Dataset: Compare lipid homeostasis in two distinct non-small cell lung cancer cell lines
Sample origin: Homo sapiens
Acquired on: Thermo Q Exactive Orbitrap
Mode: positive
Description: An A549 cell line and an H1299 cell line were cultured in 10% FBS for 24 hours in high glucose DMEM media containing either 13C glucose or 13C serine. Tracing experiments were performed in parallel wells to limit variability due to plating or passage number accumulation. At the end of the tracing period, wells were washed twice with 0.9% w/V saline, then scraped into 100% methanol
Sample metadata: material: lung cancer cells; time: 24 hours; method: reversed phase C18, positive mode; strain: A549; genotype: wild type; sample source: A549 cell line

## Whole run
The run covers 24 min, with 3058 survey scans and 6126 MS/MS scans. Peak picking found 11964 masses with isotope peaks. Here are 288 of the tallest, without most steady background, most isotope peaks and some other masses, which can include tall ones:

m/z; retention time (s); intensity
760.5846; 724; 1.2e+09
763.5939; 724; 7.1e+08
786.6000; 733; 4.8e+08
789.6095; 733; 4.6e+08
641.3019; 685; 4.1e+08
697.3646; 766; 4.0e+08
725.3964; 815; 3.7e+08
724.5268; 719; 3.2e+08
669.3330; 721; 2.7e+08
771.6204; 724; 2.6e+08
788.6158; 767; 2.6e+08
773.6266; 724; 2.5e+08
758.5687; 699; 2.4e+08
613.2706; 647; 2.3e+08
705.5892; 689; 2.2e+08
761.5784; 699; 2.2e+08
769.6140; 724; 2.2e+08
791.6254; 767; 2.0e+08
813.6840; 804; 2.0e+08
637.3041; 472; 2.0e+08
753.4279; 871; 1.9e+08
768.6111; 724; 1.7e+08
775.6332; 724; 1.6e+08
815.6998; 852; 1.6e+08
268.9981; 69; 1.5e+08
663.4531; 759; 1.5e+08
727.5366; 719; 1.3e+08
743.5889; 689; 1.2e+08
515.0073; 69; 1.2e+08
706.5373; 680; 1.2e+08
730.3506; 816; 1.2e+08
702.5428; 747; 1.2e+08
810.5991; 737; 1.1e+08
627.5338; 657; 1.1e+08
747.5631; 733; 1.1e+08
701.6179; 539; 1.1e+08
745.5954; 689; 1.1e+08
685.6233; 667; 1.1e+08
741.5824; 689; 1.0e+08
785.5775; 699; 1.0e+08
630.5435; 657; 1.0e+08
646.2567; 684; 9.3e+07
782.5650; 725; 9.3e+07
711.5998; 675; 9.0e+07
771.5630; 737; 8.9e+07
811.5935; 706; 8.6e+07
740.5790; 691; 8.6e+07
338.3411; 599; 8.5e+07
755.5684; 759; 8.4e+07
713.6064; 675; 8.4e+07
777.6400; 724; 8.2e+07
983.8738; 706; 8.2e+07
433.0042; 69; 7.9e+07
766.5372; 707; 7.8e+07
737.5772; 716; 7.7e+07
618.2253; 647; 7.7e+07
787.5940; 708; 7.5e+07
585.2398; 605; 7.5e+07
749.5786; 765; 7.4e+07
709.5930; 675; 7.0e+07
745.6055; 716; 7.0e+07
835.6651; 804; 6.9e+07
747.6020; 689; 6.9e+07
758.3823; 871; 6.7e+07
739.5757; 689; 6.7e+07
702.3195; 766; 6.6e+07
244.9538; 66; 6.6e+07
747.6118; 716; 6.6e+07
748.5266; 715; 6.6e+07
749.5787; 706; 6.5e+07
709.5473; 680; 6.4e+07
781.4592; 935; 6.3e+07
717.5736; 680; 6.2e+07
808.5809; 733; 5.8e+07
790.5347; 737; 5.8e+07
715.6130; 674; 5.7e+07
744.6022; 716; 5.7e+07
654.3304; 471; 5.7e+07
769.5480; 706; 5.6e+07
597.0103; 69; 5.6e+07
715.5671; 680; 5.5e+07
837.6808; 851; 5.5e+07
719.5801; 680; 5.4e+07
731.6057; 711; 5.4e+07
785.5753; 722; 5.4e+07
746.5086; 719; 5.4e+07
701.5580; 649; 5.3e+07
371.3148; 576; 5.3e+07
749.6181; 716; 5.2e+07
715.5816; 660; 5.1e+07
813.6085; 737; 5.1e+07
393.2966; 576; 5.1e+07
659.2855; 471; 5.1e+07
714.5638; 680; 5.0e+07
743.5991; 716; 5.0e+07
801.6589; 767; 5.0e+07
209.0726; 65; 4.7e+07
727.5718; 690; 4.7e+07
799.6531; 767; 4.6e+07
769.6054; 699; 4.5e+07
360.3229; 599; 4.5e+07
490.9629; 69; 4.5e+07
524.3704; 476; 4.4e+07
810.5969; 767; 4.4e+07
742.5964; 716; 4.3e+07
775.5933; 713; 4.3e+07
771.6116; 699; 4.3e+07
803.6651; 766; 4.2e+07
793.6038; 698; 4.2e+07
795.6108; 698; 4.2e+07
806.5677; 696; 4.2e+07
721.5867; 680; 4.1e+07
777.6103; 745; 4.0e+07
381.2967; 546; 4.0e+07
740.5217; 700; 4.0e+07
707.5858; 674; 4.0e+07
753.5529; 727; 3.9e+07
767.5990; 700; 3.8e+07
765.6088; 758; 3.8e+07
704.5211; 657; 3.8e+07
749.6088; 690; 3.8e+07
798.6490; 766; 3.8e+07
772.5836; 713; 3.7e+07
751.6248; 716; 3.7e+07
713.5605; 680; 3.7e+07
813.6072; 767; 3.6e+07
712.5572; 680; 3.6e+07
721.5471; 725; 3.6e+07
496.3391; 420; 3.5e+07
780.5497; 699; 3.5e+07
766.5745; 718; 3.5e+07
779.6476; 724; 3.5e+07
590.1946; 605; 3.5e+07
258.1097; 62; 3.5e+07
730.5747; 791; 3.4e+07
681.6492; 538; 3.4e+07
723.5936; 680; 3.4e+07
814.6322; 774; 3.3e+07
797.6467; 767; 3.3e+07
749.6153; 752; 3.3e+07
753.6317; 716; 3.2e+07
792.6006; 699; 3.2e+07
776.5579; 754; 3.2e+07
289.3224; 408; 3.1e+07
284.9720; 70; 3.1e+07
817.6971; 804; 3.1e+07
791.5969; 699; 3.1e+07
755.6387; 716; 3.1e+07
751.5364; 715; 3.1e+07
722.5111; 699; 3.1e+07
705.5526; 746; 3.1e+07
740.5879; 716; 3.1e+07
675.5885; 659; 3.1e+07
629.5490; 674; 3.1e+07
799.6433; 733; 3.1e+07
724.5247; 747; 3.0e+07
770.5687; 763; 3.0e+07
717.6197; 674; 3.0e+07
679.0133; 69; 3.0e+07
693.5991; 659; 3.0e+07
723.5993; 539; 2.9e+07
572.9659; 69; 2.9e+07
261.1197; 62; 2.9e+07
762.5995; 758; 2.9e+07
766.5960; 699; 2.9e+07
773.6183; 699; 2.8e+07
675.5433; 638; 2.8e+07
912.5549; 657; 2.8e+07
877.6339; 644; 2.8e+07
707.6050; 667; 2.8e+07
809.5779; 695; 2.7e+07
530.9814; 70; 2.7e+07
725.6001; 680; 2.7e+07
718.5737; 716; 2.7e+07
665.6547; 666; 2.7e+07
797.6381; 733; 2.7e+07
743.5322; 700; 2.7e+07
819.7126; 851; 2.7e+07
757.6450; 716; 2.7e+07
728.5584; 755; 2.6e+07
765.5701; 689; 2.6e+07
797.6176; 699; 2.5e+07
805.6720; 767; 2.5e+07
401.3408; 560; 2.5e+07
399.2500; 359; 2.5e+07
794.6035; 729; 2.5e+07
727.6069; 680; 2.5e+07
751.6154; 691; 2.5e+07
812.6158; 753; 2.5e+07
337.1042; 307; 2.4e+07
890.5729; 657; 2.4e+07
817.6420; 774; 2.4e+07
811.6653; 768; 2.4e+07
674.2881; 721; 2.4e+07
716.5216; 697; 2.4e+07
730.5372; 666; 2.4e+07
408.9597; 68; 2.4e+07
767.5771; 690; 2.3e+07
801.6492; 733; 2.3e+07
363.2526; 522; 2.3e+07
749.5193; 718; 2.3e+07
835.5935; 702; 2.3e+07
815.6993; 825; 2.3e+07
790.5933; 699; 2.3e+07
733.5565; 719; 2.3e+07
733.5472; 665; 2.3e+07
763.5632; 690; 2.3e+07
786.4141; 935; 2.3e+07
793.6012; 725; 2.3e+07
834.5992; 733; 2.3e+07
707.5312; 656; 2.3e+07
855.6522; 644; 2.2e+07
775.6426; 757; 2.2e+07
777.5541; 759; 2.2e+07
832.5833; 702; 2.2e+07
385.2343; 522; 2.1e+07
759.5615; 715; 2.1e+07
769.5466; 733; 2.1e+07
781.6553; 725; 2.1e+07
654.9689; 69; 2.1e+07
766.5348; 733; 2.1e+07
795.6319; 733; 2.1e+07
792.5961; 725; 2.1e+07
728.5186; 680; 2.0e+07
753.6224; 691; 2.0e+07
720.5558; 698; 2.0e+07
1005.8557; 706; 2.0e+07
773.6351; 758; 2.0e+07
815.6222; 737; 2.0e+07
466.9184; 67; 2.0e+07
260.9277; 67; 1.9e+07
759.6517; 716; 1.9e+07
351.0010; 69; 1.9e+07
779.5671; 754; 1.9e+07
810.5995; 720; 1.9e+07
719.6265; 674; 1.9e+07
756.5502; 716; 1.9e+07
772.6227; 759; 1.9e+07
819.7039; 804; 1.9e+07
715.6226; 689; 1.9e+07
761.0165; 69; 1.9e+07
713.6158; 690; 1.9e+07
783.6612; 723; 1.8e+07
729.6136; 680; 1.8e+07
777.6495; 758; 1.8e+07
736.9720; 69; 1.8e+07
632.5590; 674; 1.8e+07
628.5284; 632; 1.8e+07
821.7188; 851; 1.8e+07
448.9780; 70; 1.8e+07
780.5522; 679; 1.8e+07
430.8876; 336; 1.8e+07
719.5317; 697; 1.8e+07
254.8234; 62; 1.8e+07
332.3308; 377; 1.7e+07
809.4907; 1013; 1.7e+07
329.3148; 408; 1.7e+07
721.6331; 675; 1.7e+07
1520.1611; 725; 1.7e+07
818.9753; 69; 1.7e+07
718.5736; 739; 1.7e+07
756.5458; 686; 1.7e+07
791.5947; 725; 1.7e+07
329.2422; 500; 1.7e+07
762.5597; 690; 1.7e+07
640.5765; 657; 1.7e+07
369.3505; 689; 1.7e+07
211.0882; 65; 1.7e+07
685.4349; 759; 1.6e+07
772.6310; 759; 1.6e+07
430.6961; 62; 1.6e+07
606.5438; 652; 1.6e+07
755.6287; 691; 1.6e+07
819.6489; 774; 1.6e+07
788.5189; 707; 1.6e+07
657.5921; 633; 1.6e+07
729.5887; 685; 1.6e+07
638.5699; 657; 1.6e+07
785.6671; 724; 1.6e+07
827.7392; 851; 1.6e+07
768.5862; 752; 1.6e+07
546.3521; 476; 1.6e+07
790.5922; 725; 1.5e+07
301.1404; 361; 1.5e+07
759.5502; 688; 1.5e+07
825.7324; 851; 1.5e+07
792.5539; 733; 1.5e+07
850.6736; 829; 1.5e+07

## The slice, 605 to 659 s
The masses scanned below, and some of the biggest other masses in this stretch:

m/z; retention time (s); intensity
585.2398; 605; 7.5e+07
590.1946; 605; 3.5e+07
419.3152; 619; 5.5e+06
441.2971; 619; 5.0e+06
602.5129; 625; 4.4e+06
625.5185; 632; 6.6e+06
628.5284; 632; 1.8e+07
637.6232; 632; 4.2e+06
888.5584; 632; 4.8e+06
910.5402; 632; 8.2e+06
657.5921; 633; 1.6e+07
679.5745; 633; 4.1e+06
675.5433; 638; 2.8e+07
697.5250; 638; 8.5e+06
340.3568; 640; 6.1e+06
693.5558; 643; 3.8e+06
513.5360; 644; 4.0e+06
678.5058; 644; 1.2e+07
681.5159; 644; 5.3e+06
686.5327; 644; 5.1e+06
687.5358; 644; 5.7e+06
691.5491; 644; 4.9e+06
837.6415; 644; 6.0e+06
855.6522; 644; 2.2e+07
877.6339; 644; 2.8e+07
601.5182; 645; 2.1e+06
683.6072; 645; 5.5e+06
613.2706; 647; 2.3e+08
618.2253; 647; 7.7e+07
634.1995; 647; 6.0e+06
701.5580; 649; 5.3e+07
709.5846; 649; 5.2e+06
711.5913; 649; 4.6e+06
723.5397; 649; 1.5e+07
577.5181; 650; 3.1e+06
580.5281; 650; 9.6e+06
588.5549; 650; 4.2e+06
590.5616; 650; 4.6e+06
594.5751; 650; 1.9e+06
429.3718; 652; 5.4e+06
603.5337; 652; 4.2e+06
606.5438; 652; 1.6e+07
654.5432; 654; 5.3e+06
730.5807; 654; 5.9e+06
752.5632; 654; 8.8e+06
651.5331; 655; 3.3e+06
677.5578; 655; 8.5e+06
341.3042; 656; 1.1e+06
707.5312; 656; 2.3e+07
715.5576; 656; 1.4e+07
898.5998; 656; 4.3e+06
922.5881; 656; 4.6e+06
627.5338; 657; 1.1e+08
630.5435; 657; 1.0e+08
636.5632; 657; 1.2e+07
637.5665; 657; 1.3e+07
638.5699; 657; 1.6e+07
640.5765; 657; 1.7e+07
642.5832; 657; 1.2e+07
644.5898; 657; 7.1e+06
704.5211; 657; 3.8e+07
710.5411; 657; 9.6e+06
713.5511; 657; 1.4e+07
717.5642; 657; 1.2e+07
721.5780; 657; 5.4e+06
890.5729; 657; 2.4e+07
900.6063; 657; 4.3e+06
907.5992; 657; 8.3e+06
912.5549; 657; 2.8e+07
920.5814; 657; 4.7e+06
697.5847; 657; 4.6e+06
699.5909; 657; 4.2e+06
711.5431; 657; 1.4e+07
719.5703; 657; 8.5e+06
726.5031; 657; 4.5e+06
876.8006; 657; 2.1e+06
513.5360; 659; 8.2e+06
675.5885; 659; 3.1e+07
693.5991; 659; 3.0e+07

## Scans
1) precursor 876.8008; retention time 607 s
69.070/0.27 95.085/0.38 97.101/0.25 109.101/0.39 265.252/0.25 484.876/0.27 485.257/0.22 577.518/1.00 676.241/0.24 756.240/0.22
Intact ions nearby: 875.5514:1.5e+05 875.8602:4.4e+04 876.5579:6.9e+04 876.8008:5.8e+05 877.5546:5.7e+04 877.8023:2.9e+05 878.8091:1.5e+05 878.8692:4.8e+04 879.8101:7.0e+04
Tentative composition C55H106NO6+.
Fragment ions:
  577.518 C37H69O4+
  265.252 C18H33O+
  109.101 C8H13+
  97.101 C7H13+
  95.085 C7H11+
  69.070 C5H9+

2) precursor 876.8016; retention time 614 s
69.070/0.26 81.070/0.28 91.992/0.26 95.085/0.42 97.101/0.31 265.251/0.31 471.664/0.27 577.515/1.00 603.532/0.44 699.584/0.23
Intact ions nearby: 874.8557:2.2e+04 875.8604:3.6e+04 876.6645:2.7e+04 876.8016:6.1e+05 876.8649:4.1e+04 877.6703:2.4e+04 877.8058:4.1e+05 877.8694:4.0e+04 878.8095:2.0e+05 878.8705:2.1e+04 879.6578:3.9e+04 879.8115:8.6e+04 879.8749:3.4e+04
Lipid: TG 52:2 (C55H102O6, [M+NH4]+).
Fragment ions:
  603.532 C39H71O4+
  265.251 C18H33O+
  97.101 C7H13+
  95.085 C7H11+
  81.070 C6H9+
  69.070 C5H9+

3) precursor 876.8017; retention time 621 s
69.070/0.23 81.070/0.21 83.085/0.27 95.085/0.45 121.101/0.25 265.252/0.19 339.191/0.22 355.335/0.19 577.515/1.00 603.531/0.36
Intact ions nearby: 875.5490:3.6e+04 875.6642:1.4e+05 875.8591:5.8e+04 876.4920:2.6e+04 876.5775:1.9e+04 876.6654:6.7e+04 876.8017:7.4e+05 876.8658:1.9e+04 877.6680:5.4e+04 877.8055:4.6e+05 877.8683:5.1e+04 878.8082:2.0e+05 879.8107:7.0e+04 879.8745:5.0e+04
Level 3: TG 52:2 | C55H102O6 | [M+NH4]+. Only the total of carbons and double bonds is known.
Fragment ions:
  603.531 C39H71O4+
  355.335 C26H43+
  265.252 C18H33O+
  121.101 C9H13+
  95.085 C7H11+
  83.085 C6H11+
  81.070 C6H9+
  69.070 C5H9+

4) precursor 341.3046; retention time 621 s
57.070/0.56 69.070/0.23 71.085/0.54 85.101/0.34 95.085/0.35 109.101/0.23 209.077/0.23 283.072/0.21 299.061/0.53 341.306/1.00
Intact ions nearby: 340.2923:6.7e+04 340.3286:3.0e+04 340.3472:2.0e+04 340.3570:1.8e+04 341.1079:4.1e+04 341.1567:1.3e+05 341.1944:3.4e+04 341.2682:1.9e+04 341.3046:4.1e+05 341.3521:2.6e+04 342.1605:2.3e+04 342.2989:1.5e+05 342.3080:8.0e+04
Likely the lipid MG 18:0 (C21H42O4, [M+H-H2O]+).
Fragment ions:
  341.306 C21H41O3+ precursor
  109.101 C8H13+
  95.085 C7H11+
  85.101 C6H13+
  71.085 C5H11+
  69.070 C5H9+
  57.070 C4H9+

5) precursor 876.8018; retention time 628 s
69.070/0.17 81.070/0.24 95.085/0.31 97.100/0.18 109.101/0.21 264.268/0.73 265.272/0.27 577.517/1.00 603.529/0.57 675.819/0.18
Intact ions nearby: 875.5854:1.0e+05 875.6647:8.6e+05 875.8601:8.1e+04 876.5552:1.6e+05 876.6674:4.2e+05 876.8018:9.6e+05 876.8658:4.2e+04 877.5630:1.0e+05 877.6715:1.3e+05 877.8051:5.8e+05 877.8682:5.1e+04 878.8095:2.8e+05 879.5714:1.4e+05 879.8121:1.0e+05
Ion formula C55H106NO6+; adduct and structure open. Likely class: Glycerolipids.
Fragment ions:
  577.517 C37H69O4+
  264.268 C18H34N+
  109.101 C8H13+
  97.100 C7H13+
  95.085 C7H11+
  81.070 C6H9+
  69.070 C5H9+

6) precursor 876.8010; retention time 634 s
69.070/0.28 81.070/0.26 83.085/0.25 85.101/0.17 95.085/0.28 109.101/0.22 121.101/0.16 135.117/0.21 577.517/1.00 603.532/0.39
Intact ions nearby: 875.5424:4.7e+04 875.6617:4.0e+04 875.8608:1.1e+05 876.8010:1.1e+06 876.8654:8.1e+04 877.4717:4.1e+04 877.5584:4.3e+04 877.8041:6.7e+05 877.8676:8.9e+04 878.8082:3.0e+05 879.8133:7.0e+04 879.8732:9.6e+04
triacylglycerol; TG 52:2; C55H102O6; [M+NH4]+.
Fragment ions:
  603.532 C39H71O4+
  577.517 C37H69O4+
  135.117 C10H15+
  121.101 C9H13+
  109.101 C8H13+
  95.085 C7H11+
  85.101 C6H13+
  83.085 C6H11+
  81.070 C6H9+
  69.070 C5H9+

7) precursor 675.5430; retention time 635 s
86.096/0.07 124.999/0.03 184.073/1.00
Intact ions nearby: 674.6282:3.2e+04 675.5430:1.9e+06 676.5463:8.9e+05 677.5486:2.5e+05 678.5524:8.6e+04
[M+H]+ of SM 32:1;O2, C37H75N2O6P (rule-based lipid annotation).
Fragment ions:
  184.073 C5H15NO4P+
  86.096 C5H12N+

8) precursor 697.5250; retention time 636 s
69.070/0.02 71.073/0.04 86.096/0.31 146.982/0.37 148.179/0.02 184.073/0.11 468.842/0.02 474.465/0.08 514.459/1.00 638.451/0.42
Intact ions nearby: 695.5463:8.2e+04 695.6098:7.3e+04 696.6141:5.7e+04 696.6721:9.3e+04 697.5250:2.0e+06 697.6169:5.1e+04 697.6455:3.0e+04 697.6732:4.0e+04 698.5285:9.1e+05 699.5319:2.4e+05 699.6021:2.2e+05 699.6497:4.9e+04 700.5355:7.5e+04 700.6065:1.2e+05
Elutes with scan 7, and together they fit one molecule, C37H75N2O6P, as [M+H]+ there and [M+Na]+ here. [M+Na]+ of SM 32:1;O2, C37H75N2O6P.
Fragment ions:
  638.451 C34H66NNaO6P+ (loss of C3H9N)
  514.459 C32H61NNaO2+
  146.982 C2H5NaO4P+
  86.096 C5H12N+

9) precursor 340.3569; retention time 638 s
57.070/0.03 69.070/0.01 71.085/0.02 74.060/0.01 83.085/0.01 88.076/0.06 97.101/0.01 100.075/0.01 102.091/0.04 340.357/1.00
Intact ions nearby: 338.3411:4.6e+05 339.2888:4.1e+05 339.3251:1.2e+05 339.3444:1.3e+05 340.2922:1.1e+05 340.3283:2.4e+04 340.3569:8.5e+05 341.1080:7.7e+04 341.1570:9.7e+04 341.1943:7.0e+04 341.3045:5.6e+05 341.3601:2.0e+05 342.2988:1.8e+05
[M+H]+ of C22H45NO; a weak lead is Docosanamide, CCCCCCCCCCCCCCCCCCCCCC(N)=O or something close to it. Likely class: Fatty Acyls.
Fragment ions:
  340.357 C22H46NO+ precursor
  102.091 C5H12NO+
  100.075 C5H10NO+
  97.101 C7H13+
  88.076 C4H10NO+
  83.085 C6H11+
  74.060 C3H8NO+
  71.085 C5H11+
  69.070 C5H9+
  57.070 C4H9+

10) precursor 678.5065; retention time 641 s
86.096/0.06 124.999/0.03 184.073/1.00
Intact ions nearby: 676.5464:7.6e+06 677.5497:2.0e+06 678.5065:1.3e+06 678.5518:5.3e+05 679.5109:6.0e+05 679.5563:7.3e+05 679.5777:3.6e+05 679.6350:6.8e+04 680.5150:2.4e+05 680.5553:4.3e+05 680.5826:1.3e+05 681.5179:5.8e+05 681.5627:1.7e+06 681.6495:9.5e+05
[M+H]+ of PC 28:0, C36H72NO8P (rule-based lipid annotation).
Fragment ions:
  184.073 C5H15NO4P+
  86.096 C5H12N+

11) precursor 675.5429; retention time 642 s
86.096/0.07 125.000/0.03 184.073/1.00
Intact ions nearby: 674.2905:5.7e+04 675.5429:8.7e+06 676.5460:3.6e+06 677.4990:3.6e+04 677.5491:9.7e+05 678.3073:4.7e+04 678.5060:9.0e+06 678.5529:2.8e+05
Lipid: SM 32:1;O2 (C37H75N2O6P, [M+H]+). Sum composition; the individual chains are not resolved.
Fragment ions:
  184.073 C5H15NO4P+
  86.096 C5H12N+

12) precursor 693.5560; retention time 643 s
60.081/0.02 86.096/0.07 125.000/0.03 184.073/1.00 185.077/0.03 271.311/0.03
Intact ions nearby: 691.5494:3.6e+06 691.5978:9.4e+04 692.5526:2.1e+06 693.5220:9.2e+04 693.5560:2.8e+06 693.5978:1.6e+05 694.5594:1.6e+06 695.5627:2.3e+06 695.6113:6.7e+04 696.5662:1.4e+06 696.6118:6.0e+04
Fragments with one fitting formula: 86.096 C5H12N+. Tentative formulas, best first: C37H78N2O7P+ 0.08. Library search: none.

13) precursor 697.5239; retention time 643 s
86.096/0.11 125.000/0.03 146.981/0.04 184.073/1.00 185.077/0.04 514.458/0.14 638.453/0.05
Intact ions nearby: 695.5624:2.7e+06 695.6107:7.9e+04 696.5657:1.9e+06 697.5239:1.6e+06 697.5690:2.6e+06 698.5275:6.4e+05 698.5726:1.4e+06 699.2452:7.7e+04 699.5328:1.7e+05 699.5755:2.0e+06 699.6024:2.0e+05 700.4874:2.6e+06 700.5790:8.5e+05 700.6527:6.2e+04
Appears at about the same time as scan 7, and the two masses fit one molecule, C37H75N2O6P, as [M+H]+ there and [M+Na]+ here. The ion is then C37H75N2NaO6P+.
Fragment ions:
  638.453 C34H66NNaO6P+ (loss of C3H9N)
  514.458 C32H61NNaO2+
  146.981 C2H5NaO4P+
  86.096 C5H12N+

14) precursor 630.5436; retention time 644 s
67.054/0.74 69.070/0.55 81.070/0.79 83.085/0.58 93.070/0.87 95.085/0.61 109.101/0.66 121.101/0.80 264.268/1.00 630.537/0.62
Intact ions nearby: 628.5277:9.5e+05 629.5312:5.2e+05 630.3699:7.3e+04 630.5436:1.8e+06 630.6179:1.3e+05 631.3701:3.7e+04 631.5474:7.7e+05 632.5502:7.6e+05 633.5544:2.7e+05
Tentative formulas, best first: C40H72NO4+ 0.80. Assuming C40H72NO4+: fragment formulas: 264.268 C18H34N+, 121.101 C9H13+, 109.101 C8H13+, 95.085 C7H11+, 93.070 C7H9+, 83.085 C6H11+, 81.070 C6H9+, 69.070 C5H9+, 67.054 C5H7+. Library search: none.

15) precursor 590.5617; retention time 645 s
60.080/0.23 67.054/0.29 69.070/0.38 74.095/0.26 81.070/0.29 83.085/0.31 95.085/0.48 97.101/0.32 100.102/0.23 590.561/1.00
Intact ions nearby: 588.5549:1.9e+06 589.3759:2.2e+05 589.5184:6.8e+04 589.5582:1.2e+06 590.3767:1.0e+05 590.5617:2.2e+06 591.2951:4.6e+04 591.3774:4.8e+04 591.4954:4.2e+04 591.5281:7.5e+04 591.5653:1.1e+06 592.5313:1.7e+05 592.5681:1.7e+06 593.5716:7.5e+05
Fragments with one fitting formula: 97.101 C7H13+, 95.085 C7H11+, 83.085 C6H11+, 81.070 C6H9+, 69.070 C5H9+, 67.054 C5H7+. Formula: undetermined. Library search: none.

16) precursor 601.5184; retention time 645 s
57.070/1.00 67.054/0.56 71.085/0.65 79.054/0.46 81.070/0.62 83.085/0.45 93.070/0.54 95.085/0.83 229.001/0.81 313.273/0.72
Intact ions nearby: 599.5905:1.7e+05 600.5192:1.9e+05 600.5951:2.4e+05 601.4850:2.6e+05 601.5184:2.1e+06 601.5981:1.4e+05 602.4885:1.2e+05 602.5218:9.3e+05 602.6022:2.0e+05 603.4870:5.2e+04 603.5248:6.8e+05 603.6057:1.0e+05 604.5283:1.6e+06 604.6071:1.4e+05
Likely formula C39H70O5 ([M+H-H2O]+, ion C39H69O4+). Likely class: Glycerolipids.
Fragment ions:
  313.273 C19H37O3+
  95.085 C7H11+
  93.070 C7H9+
  83.085 C6H11+
  81.070 C6H9+
  79.054 C6H7+
  71.085 C5H11+
  67.054 C5H7+
  57.070 C4H9+

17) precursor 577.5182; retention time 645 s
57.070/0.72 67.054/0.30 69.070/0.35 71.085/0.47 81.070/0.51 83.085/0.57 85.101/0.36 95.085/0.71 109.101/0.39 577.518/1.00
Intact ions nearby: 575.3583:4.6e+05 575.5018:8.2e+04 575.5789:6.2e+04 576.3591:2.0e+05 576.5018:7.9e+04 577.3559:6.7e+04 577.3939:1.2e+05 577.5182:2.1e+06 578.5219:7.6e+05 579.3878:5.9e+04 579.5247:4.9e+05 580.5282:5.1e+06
Ion formula C37H69O4+; adduct and structure open. Likely class: Glycerolipids.
Fragment ions:
  577.518 C37H69O4+ precursor
  109.101 C8H13+
  95.085 C7H11+
  85.101 C6H13+
  83.085 C6H11+
  81.070 C6H9+
  71.085 C5H11+
  69.070 C5H9+
  67.054 C5H7+
  57.070 C4H9+

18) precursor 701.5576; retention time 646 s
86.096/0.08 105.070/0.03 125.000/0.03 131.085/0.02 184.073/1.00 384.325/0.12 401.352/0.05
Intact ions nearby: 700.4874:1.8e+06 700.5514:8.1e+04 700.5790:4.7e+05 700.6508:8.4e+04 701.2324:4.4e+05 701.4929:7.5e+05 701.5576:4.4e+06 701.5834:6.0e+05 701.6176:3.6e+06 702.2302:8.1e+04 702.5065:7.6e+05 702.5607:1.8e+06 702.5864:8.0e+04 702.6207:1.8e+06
Likely formula C39H77N2O6P ([M+H]+, ion C39H78N2O6P+). Likely class: Sphingolipids.
Fragment ions:
  384.325 C26H42NO+
  184.073 C5H15NO4P+
  86.096 C5H12N+

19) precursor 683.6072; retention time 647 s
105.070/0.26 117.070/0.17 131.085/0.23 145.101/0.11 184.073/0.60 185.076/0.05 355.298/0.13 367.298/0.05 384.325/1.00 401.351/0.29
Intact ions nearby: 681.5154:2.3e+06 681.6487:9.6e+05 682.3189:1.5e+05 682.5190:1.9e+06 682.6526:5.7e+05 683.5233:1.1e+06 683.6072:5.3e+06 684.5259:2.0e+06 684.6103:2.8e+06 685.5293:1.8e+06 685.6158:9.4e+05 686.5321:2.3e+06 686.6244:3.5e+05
Fragments with one fitting formula: 145.101 C11H13+, 131.085 C10H11+, 117.070 C9H9+, 105.070 C8H9+. Formula: undetermined. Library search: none.

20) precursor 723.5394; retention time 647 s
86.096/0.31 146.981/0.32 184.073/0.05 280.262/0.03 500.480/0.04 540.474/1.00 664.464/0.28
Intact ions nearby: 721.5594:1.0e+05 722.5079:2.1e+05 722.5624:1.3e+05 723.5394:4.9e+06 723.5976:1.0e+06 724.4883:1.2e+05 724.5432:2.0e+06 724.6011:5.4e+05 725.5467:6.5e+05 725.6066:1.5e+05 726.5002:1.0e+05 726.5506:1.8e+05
Appears at about the same time as scan 18, and together they fit one molecule, C39H77N2O6P, as [M+H]+ there and [M+Na]+ here. [M+Na]+ of SM 34:2;O2, C39H77N2O6P.
Fragment ions:
  664.464 C36H68NNaO6P+ (loss of C3H9N)
  540.474 C34H63NNaO2+
  146.981 C2H5NaO4P+
  86.096 C5H12N+

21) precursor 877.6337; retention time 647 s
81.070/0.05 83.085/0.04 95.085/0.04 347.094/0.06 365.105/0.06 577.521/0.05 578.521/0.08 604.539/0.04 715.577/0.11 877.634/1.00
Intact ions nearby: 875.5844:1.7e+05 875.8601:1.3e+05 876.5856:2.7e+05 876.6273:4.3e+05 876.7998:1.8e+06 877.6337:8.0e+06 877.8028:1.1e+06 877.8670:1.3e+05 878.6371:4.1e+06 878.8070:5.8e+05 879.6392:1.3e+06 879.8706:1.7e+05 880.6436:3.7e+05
Fragments with one fitting formula: 95.085 C7H11+, 83.085 C6H11+, 81.070 C6H9+. Formula: undetermined. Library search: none.

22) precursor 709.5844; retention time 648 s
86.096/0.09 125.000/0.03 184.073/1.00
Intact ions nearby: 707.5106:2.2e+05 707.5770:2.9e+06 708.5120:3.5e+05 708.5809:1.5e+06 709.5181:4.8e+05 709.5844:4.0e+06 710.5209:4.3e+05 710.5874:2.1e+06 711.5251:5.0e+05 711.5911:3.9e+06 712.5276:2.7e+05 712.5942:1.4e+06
Tentative formulas, best first: C38H82N2O7P+ 0.89. Top candidate: [M+H]+ of C38H81N2O7P. Assuming C38H82N2O7P+: fragment formulas: 184.073 C5H15NO4P+, 86.096 C5H12N+. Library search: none.

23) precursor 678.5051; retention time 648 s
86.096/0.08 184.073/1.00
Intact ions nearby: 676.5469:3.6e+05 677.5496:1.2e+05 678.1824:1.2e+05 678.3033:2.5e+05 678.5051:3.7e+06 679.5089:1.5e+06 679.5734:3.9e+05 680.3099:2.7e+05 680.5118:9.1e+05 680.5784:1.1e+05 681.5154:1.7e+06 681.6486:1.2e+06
phosphatidylcholine; PC 28:0; C36H72NO8P; [M+H]+.
Fragment ions:
  184.073 C5H15NO4P+
  86.096 C5H12N+

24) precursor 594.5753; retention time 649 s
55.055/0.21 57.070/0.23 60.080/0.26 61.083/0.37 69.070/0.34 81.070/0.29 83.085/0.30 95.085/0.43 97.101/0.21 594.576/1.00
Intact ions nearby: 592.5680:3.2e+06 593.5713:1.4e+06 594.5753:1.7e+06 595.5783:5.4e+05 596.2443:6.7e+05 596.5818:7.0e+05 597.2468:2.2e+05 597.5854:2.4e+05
Fragments with one fitting formula: 97.101 C7H13+, 95.085 C7H11+, 83.085 C6H11+, 81.070 C6H9+, 69.070 C5H9+, 60.080 C3H10N+, 57.070 C4H9+, 55.055 C4H7+. Formula: undetermined. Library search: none.

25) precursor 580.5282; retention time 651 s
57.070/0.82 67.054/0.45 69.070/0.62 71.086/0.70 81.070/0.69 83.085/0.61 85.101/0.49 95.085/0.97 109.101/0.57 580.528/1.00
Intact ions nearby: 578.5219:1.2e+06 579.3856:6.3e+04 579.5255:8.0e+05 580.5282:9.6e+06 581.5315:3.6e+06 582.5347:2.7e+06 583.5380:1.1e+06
Tentative formulas, best first: C36H70NO4+ 0.86. Assuming C36H70NO4+: assigned product ions: 109.101 C8H13+, 95.085 C7H11+, 85.101 C6H13+, 83.085 C6H11+, 81.070 C6H9+, 71.086 C5H11+, 69.070 C5H9+, 67.054 C5H7+, 57.070 C4H9+. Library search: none.

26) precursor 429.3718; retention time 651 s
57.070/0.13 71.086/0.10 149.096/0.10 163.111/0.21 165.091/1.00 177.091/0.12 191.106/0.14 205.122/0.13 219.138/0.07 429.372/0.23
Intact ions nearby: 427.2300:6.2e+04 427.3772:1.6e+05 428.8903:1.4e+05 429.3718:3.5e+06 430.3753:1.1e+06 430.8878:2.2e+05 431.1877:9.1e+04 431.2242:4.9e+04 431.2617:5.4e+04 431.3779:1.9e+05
Ion formula C29H49O2+; adduct and structure open. Likely class: Prenol lipids.
Fragment ions:
  429.372 C29H49O2+ precursor
  219.138 C14H19O2+
  205.122 C13H17O2+
  191.106 C12H15O2+
  177.091 C11H13O2+
  165.091 C10H13O2+
  163.111 C11H15O+
  149.096 C10H13O+
  71.086 C5H11+
  57.070 C4H9+

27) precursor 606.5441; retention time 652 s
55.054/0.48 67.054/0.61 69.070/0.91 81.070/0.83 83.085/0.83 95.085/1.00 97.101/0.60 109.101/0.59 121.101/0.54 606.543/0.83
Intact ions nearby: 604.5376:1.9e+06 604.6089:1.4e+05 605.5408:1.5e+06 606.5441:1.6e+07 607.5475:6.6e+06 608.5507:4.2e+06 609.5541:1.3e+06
C38H72NO4+ fits the precursor's mass; [M+NH4]+ of C38H68O4. Structure not assigned.
Fragment ions:
  606.543 C38H72NO4+ precursor
  121.101 C9H13+
  109.101 C8H13+
  97.101 C7H13+
  95.085 C7H11+
  83.085 C6H11+
  81.070 C6H9+
  69.070 C5H9+
  67.054 C5H7+
  55.054 C4H7+

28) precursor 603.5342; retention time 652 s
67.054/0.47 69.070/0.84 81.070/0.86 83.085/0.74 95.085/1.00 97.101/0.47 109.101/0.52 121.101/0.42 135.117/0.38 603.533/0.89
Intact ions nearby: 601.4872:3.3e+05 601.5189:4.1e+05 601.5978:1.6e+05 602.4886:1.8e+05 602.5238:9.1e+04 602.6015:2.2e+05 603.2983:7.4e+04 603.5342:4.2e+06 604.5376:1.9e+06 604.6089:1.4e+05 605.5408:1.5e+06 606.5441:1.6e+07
This mass peaks at the same time as that of scan 2, whose fragments include this mass, so it may be a piece formed before the scan. Going by this scan only: Ion formula C39H71O4+; adduct and structure open. Likely class: Glycerolipids.
Fragment ions:
  603.533 C39H71O4+ precursor
  135.117 C10H15+
  121.101 C9H13+
  109.101 C8H13+
  97.101 C7H13+
  95.085 C7H11+
  83.085 C6H11+
  81.070 C6H9+
  69.070 C5H9+
  67.054 C5H7+

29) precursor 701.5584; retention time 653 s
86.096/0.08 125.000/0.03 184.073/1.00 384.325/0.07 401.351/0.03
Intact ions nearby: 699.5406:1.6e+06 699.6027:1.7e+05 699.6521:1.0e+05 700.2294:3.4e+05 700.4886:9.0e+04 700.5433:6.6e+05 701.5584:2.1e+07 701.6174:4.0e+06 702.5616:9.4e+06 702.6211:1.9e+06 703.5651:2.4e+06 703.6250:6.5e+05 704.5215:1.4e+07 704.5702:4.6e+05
Comes out with scan 20, and together they fit one molecule, C39H77N2O6P, as [M+Na]+ there and [M+H]+ here. [M+H]+ of SM 34:2;O2, C39H77N2O6P (rule-based lipid annotation).
Fragment ions:
  384.325 C26H42NO+
  184.073 C5H15NO4P+
  86.096 C5H12N+

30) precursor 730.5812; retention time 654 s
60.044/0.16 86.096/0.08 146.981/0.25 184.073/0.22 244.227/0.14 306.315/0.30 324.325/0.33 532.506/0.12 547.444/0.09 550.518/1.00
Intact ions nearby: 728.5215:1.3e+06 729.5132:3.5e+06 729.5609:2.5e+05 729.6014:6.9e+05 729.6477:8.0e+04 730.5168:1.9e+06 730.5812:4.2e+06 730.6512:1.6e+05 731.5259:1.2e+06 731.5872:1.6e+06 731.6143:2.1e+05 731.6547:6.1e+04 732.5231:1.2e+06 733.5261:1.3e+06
Likely the lipid HexCer 35:1;O3 (C41H79NO9, [M+H]+).
Fragment ions:
  550.518 C35H68NO3+
  532.506 C35H66NO2+
  324.325 C21H42NO+
  306.315 C21H40N+
  244.227 C14H30NO2+
  86.096 C5H12N+
  60.044 C2H6NO+

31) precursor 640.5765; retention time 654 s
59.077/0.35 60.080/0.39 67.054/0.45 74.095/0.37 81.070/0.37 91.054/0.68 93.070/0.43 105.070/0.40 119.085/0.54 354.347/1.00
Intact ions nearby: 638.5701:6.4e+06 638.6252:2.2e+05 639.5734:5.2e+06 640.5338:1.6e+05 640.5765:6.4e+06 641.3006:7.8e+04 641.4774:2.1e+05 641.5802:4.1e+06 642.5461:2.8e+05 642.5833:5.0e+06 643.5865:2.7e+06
Fragments with one fitting formula: 119.085 C9H11+, 105.070 C8H9+, 93.070 C7H9+, 91.054 C7H7+, 81.070 C6H9+, 67.054 C5H7+, 60.080 C3H10N+. Possible markers: 91.054 (benzyl or tropylium). Formula: undetermined. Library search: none.

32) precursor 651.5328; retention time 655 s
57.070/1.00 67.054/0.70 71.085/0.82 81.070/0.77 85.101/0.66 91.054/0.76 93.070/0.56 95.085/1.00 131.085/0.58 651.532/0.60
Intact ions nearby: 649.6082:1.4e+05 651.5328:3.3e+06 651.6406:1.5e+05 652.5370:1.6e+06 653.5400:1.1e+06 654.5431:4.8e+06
Tentative composition C43H71O4+.
Fragment ions:
  651.532 C43H71O4+ precursor
  131.085 C10H11+
  95.085 C7H11+
  93.070 C7H9+
  91.054 C7H7+
  85.101 C6H13+
  81.070 C6H9+
  71.085 C5H11+
  67.054 C5H7+
  57.070 C4H9+

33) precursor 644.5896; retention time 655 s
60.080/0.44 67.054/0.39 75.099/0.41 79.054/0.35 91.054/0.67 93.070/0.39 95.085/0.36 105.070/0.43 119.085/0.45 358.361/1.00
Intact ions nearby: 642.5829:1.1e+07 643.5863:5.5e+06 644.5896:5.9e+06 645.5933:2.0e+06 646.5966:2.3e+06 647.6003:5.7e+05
Fragments with one fitting formula: 119.085 C9H11+, 105.070 C8H9+, 95.085 C7H11+, 93.070 C7H9+, 91.054 C7H7+, 79.054 C6H7+, 67.054 C5H7+, 60.080 C3H10N+. Possible markers: 91.054 (benzyl or tropylium). Formula: undetermined. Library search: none.

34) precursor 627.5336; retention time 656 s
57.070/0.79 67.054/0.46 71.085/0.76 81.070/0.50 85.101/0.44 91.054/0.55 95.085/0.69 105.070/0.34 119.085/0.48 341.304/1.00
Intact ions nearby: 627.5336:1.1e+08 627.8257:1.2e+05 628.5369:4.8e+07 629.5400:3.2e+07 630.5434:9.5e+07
Tentative composition C41H71O4+.
Fragment ions:
  341.304 C21H41O3+
  119.085 C9H11+
  105.070 C8H9+
  95.085 C7H11+
  91.054 C7H7+
  85.101 C6H13+
  81.070 C6H9+
  71.085 C5H11+
  67.054 C5H7+
  57.070 C4H9+

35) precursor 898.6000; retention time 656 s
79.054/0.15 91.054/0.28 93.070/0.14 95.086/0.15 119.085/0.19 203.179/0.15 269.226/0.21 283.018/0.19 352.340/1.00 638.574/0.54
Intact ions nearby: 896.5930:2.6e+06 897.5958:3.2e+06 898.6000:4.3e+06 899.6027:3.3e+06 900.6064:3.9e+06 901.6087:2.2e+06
Fragments with one fitting formula: 119.085 C9H11+, 95.086 C7H11+, 93.070 C7H9+, 91.054 C7H7+, 79.054 C6H7+. Possible markers: 91.054 (benzyl or tropylium). Formula: undetermined. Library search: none.

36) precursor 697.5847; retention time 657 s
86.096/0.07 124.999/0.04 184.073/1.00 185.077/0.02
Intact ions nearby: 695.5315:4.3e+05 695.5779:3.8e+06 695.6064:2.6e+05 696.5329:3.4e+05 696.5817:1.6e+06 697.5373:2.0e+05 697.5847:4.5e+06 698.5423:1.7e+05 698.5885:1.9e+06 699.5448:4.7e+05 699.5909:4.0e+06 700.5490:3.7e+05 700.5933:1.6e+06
Fragments with one fitting formula: 86.096 C5H12N+. Tentative formulas, best first: C37H82N2O7P+ 0.08. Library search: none.

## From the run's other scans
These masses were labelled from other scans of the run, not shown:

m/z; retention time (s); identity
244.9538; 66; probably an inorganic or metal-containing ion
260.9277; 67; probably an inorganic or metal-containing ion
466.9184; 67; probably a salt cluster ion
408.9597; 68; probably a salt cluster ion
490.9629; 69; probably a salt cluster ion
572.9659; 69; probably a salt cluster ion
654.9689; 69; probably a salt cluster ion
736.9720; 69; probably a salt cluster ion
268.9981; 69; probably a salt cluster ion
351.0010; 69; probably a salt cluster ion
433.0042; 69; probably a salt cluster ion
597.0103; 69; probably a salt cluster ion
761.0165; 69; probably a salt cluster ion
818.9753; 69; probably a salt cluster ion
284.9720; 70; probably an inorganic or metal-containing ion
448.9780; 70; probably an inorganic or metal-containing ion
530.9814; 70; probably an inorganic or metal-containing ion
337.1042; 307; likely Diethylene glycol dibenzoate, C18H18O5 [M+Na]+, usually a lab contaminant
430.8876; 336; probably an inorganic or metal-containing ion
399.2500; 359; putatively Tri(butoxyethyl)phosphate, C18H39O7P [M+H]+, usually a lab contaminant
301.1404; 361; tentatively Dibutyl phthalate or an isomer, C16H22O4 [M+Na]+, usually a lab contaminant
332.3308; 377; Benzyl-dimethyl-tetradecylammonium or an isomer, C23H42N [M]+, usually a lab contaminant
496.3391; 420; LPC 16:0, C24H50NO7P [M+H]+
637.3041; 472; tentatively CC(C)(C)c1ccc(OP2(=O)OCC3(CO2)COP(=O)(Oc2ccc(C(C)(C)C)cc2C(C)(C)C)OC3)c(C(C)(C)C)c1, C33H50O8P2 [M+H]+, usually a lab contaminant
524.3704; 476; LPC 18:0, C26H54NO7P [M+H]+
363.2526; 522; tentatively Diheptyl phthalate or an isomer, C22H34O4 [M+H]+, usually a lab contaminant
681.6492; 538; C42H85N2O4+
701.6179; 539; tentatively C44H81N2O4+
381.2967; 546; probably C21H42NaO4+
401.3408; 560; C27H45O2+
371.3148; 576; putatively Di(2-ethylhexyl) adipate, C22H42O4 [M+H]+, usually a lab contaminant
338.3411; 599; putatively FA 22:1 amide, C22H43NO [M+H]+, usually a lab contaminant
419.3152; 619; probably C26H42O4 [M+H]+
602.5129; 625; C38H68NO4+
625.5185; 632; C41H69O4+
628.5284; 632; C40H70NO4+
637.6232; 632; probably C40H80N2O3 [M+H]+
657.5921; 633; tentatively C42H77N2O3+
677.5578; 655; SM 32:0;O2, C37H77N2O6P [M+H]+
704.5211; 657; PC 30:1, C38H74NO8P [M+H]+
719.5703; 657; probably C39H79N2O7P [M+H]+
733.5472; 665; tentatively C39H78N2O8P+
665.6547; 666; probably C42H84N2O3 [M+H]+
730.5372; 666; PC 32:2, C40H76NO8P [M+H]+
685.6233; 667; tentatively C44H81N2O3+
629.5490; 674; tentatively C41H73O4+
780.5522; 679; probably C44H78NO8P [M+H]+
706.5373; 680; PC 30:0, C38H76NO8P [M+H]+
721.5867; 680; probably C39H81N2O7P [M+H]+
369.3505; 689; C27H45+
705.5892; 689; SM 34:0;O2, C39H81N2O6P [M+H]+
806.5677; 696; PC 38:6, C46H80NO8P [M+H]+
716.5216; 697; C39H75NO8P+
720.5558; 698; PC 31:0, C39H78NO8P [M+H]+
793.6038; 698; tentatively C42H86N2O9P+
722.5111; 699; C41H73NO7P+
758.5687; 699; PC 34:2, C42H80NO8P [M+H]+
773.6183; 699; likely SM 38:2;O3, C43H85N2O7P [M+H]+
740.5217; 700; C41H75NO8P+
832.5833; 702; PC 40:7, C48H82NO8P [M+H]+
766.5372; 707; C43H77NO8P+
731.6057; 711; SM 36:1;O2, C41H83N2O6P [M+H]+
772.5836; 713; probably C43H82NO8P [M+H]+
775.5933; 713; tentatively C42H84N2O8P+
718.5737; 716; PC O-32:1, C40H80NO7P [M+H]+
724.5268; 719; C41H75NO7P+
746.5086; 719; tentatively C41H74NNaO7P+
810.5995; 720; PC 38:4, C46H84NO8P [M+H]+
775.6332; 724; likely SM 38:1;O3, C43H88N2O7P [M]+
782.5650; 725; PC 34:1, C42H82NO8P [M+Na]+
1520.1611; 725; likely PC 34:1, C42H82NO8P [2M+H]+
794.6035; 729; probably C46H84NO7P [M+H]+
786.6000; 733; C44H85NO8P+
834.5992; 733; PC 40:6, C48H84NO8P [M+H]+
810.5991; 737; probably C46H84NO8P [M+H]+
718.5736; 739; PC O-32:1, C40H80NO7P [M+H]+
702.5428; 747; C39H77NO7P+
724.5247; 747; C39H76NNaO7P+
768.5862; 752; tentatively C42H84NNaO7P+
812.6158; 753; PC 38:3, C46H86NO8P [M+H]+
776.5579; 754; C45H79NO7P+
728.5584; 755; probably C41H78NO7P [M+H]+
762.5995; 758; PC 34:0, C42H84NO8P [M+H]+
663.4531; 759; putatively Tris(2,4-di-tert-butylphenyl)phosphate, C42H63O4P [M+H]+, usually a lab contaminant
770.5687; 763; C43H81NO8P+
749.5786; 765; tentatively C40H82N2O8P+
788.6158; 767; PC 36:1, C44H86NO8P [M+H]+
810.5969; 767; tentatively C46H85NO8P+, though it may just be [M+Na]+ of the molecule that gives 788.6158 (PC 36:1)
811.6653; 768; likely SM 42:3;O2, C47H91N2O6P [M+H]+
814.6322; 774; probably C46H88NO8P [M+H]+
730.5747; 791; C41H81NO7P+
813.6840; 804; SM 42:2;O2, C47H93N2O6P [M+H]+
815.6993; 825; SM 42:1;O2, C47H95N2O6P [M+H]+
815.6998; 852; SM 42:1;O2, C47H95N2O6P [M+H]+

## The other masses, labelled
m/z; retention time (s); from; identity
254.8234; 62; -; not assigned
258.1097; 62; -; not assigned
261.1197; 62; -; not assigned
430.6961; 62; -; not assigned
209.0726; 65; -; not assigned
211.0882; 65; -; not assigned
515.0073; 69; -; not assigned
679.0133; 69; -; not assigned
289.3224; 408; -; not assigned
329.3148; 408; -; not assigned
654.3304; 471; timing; probably [M+NH4]+ of the molecule that gives 637.3041 (C33H50O8P2), usually a lab contaminant
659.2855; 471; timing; probably [M+Na]+ of the molecule that gives 637.3041 (C33H50O8P2), usually a lab contaminant
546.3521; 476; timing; probably [M+Na]+ of the molecule that gives 524.3704 (LPC 18:0)
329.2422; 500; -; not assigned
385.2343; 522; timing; probably [M+Na]+ of the molecule that gives 363.2526 (tentatively Diheptyl phthalate or an isomer), usually a lab contaminant
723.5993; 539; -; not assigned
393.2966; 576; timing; probably [M+Na]+ of the molecule that gives 371.3148 (putatively Di(2-ethylhexyl) adipate), usually a lab contaminant
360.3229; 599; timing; probably [M+Na]+ of the molecule that gives 338.3411 (putatively FA 22:1 amide), usually a lab contaminant
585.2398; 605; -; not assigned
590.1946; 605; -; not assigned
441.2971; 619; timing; probably [M+Na]+ of the molecule that gives 419.3152 (C26H42O4)
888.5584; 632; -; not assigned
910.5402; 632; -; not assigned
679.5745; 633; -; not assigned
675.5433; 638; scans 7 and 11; SM 32:1;O2, C37H75N2O6P [M+H]+
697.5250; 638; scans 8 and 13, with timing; probably [M+Na]+ of the molecule that gives 675.5433 (SM 32:1;O2)
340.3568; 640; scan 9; tentatively Docosanamide or an isomer, C22H45NO [M+H]+, usually a lab contaminant
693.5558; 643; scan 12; not assigned
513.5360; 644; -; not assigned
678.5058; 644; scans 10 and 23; PC 28:0, C36H72NO8P [M+H]+
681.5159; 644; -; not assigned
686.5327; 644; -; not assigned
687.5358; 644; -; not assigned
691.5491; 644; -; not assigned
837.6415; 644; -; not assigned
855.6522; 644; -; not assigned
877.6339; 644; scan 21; not assigned
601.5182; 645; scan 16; probably C39H70O5 [M+H-H2O]+
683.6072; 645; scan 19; not assigned
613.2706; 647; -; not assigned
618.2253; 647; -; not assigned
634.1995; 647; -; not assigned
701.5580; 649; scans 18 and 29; SM 34:2;O2, C39H77N2O6P [M+H]+
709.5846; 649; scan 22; not assigned
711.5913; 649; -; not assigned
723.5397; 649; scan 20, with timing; probably [M+Na]+ of the molecule that gives 701.5580 (SM 34:2;O2)
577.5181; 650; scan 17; C37H69O4+
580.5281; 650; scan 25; not assigned
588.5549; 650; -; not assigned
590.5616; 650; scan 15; not assigned
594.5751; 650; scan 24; not assigned
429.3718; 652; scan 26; C29H49O2+
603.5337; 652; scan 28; C39H71O4+
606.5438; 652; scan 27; probably C38H68O4 [M+NH4]+
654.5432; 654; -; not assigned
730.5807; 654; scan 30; likely HexCer 35:1;O3, C41H79NO9 [M+H]+
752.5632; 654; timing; probably [M+Na]+ of the molecule that gives 730.5807 (likely HexCer 35:1;O3)
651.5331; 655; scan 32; tentatively C43H71O4+
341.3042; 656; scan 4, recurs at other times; likely MG 18:0, C21H42O4 [M+H-H2O]+ (perhaps background, or a peak's tail)
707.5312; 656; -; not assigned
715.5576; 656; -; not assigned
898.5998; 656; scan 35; not assigned
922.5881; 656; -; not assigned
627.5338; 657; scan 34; tentatively C41H71O4+
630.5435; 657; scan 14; not assigned
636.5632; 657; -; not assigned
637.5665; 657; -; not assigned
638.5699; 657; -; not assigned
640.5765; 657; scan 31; not assigned
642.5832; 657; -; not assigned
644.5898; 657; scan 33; not assigned
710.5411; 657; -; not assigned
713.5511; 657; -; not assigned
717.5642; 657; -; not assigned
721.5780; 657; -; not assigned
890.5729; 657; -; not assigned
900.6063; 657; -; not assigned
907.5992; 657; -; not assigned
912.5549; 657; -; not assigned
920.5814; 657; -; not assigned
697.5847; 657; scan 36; not assigned
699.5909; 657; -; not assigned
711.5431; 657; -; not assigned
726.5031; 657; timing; probably [M+Na]+ of the molecule that gives 704.5211 (PC 30:1)
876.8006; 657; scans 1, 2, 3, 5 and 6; TG 52:2, C55H102O6 [M+NH4]+
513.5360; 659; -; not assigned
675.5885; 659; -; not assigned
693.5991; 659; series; likely an ethoxylated polymer, in a series 44.026 Da apart in neutral mass
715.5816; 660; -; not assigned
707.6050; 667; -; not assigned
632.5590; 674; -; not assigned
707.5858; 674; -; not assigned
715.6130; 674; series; likely an ethoxylated polymer, in a series 44.026 Da apart in neutral mass
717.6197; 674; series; likely an ethoxylated polymer, in a series 44.026 Da apart in neutral mass
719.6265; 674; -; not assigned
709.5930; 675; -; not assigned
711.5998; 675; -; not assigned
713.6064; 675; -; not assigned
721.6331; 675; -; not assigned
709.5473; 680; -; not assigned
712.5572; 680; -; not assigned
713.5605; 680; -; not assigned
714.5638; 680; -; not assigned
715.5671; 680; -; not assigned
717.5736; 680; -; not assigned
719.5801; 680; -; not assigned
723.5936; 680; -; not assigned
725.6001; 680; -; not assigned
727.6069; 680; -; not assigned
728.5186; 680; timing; probably [M+Na]+ of the molecule that gives 706.5373 (PC 30:0)
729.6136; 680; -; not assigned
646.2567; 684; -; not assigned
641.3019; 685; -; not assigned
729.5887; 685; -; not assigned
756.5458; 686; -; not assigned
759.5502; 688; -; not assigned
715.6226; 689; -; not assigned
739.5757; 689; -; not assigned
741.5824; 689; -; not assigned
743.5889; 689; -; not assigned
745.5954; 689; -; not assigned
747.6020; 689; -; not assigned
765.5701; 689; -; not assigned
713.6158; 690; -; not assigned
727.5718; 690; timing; probably [M+Na]+ of the molecule that gives 705.5892 (SM 34:0;O2)
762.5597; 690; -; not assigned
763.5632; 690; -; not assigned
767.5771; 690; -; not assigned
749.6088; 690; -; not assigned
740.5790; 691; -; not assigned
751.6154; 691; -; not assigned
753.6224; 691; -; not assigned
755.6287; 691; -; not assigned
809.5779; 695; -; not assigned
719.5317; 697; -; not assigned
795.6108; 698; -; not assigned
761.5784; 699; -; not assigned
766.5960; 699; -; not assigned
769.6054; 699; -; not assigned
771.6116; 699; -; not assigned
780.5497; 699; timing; probably [M+Na]+ of the molecule that gives 758.5687 (PC 34:2)
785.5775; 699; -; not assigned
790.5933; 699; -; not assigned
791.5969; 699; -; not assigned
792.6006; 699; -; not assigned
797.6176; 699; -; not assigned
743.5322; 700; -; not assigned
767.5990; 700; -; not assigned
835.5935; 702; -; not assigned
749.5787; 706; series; likely an ethoxylated polymer, in a series 44.026 Da apart in neutral mass
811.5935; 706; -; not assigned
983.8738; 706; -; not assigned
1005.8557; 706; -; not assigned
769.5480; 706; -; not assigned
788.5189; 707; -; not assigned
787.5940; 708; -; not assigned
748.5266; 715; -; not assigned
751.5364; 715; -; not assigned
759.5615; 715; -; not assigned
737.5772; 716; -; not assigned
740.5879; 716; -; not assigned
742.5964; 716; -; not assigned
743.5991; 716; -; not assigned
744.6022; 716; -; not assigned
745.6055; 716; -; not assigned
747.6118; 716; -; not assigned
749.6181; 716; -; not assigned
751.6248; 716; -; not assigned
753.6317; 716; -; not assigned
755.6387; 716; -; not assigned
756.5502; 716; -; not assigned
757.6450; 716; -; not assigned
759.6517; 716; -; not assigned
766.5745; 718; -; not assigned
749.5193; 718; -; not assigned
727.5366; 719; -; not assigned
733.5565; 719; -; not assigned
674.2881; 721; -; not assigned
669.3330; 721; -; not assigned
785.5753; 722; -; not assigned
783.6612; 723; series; likely an ethoxylated polymer, in a series 44.026 Da apart in neutral mass
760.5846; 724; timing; probably [M+H]+ of the molecule that gives 782.5650 (PC 34:1)
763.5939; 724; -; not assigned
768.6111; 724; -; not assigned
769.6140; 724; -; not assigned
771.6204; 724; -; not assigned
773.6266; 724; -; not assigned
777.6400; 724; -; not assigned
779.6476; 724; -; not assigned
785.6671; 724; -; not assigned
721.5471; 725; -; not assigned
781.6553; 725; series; likely an ethoxylated polymer, in a series 44.026 Da apart in neutral mass
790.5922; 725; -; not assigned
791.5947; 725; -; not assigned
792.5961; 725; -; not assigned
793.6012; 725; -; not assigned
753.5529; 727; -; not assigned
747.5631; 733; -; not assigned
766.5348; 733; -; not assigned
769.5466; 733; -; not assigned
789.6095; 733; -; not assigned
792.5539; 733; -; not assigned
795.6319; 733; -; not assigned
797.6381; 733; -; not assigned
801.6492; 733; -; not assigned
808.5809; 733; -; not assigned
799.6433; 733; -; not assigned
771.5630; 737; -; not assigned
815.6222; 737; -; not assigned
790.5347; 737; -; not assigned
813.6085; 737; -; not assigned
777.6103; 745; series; likely an ethoxylated polymer, in a series 44.026 Da apart in neutral mass
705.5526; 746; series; likely an ethoxylated polymer, in a series 44.026 Da apart in neutral mass
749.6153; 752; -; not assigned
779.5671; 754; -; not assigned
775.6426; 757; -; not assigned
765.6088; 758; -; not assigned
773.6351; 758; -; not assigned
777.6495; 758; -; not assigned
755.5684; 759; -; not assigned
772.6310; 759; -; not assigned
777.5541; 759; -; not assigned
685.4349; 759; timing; probably [M+Na]+ of the molecule that gives 663.4531 (putatively Tris(2,4-di-tert-butylphenyl)phosphate), usually a lab contaminant
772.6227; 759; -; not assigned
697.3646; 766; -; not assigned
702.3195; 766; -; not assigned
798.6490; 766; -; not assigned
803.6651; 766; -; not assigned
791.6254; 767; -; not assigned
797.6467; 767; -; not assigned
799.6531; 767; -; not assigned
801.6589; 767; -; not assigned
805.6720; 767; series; likely an ethoxylated polymer, in a series 44.026 Da apart in neutral mass
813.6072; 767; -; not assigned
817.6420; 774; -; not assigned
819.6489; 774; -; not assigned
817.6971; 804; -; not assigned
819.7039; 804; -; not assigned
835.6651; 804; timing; probably [M+Na]+ of the molecule that gives 813.6840 (SM 42:2;O2)
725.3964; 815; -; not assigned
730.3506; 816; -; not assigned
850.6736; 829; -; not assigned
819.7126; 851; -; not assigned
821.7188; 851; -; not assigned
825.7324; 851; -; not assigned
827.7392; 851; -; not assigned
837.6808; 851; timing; probably [M+Na]+ of the molecule that gives 815.6998 (SM 42:1;O2)
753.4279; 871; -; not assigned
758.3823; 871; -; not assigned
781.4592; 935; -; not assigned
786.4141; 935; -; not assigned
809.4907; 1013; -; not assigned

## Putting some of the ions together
- At 472 s, 3 masses probably come from one molecule, tentatively CC(C)(C)c1ccc(OP2(=O)OCC3(CO2)COP(=O)(Oc2ccc(C(C)(C)C)cc2C(C)(C)C)OC3)c(C(C)(C)C)c1 (C33H50O8P2), usually a lab contaminant: 637.3041 [M+H]+, 659.2855 [M+Na]+ and 654.3304 [M+NH4]+.
- At 476 s, 2 masses probably come from one molecule, LPC 18:0 (C26H54NO7P): 524.3704 [M+H]+ and 546.3521 [M+Na]+.
- At 522 s, 2 masses probably come from one molecule, tentatively Diheptyl phthalate or an isomer (C22H34O4), usually a lab contaminant: 363.2526 [M+H]+ and 385.2343 [M+Na]+.
- At 576 s, 2 masses probably come from one molecule, putatively Di(2-ethylhexyl) adipate (C22H42O4), usually a lab contaminant: 371.3148 [M+H]+ and 393.2966 [M+Na]+.
- At 599 s, 2 masses probably come from one molecule, putatively FA 22:1 amide (C22H43NO), usually a lab contaminant: 338.3411 [M+H]+ and 360.3229 [M+Na]+.
- At 619 s, 2 masses probably come from one molecule, C26H42O4: 419.3152 [M+H]+ and 441.2971 [M+Na]+.
- At 638 s, 2 masses probably come from one molecule, SM 32:1;O2 (C37H75N2O6P): 675.5433 [M+H]+ and 697.5250 [M+Na]+.
- At 649 s, 2 masses probably come from one molecule, SM 34:2;O2 (C39H77N2O6P): 701.5580 [M+H]+ and 723.5397 [M+Na]+.
- At 654 s, 2 masses probably come from one molecule, likely HexCer 35:1;O3 (C41H79NO9): 730.5807 [M+H]+ and 752.5632 [M+Na]+.
- At 657 s, 2 masses probably come from one molecule, PC 30:1 (C38H74NO8P): 704.5211 [M+H]+ and 726.5031 [M+Na]+.
- At 680 s, 2 masses probably come from one molecule, PC 30:0 (C38H76NO8P): 706.5373 [M+H]+ and 728.5186 [M+Na]+.
- At 689 s, 2 masses probably come from one molecule, SM 34:0;O2 (C39H81N2O6P): 705.5892 [M+H]+ and 727.5718 [M+Na]+.
- At 699 s, 2 masses probably come from one molecule, PC 34:2 (C42H80NO8P): 758.5687 [M+H]+ and 780.5497 [M+Na]+.
- At 725 s, 2 masses probably come from one molecule, PC 34:1 (C42H82NO8P): 782.5650 [M+Na]+ and 760.5846 [M+H]+.
- At 759 s, 2 masses probably come from one molecule, putatively Tris(2,4-di-tert-butylphenyl)phosphate (C42H63O4P), usually a lab contaminant: 663.4531 [M+H]+ and 685.4349 [M+Na]+.
- At 804 s, 2 masses probably come from one molecule, SM 42:2;O2 (C47H93N2O6P): 813.6840 [M+H]+ and 835.6651 [M+Na]+.
- At 852 s, 2 masses probably come from one molecule, SM 42:1;O2 (C47H95N2O6P): 815.6998 [M+H]+ and 837.6808 [M+Na]+.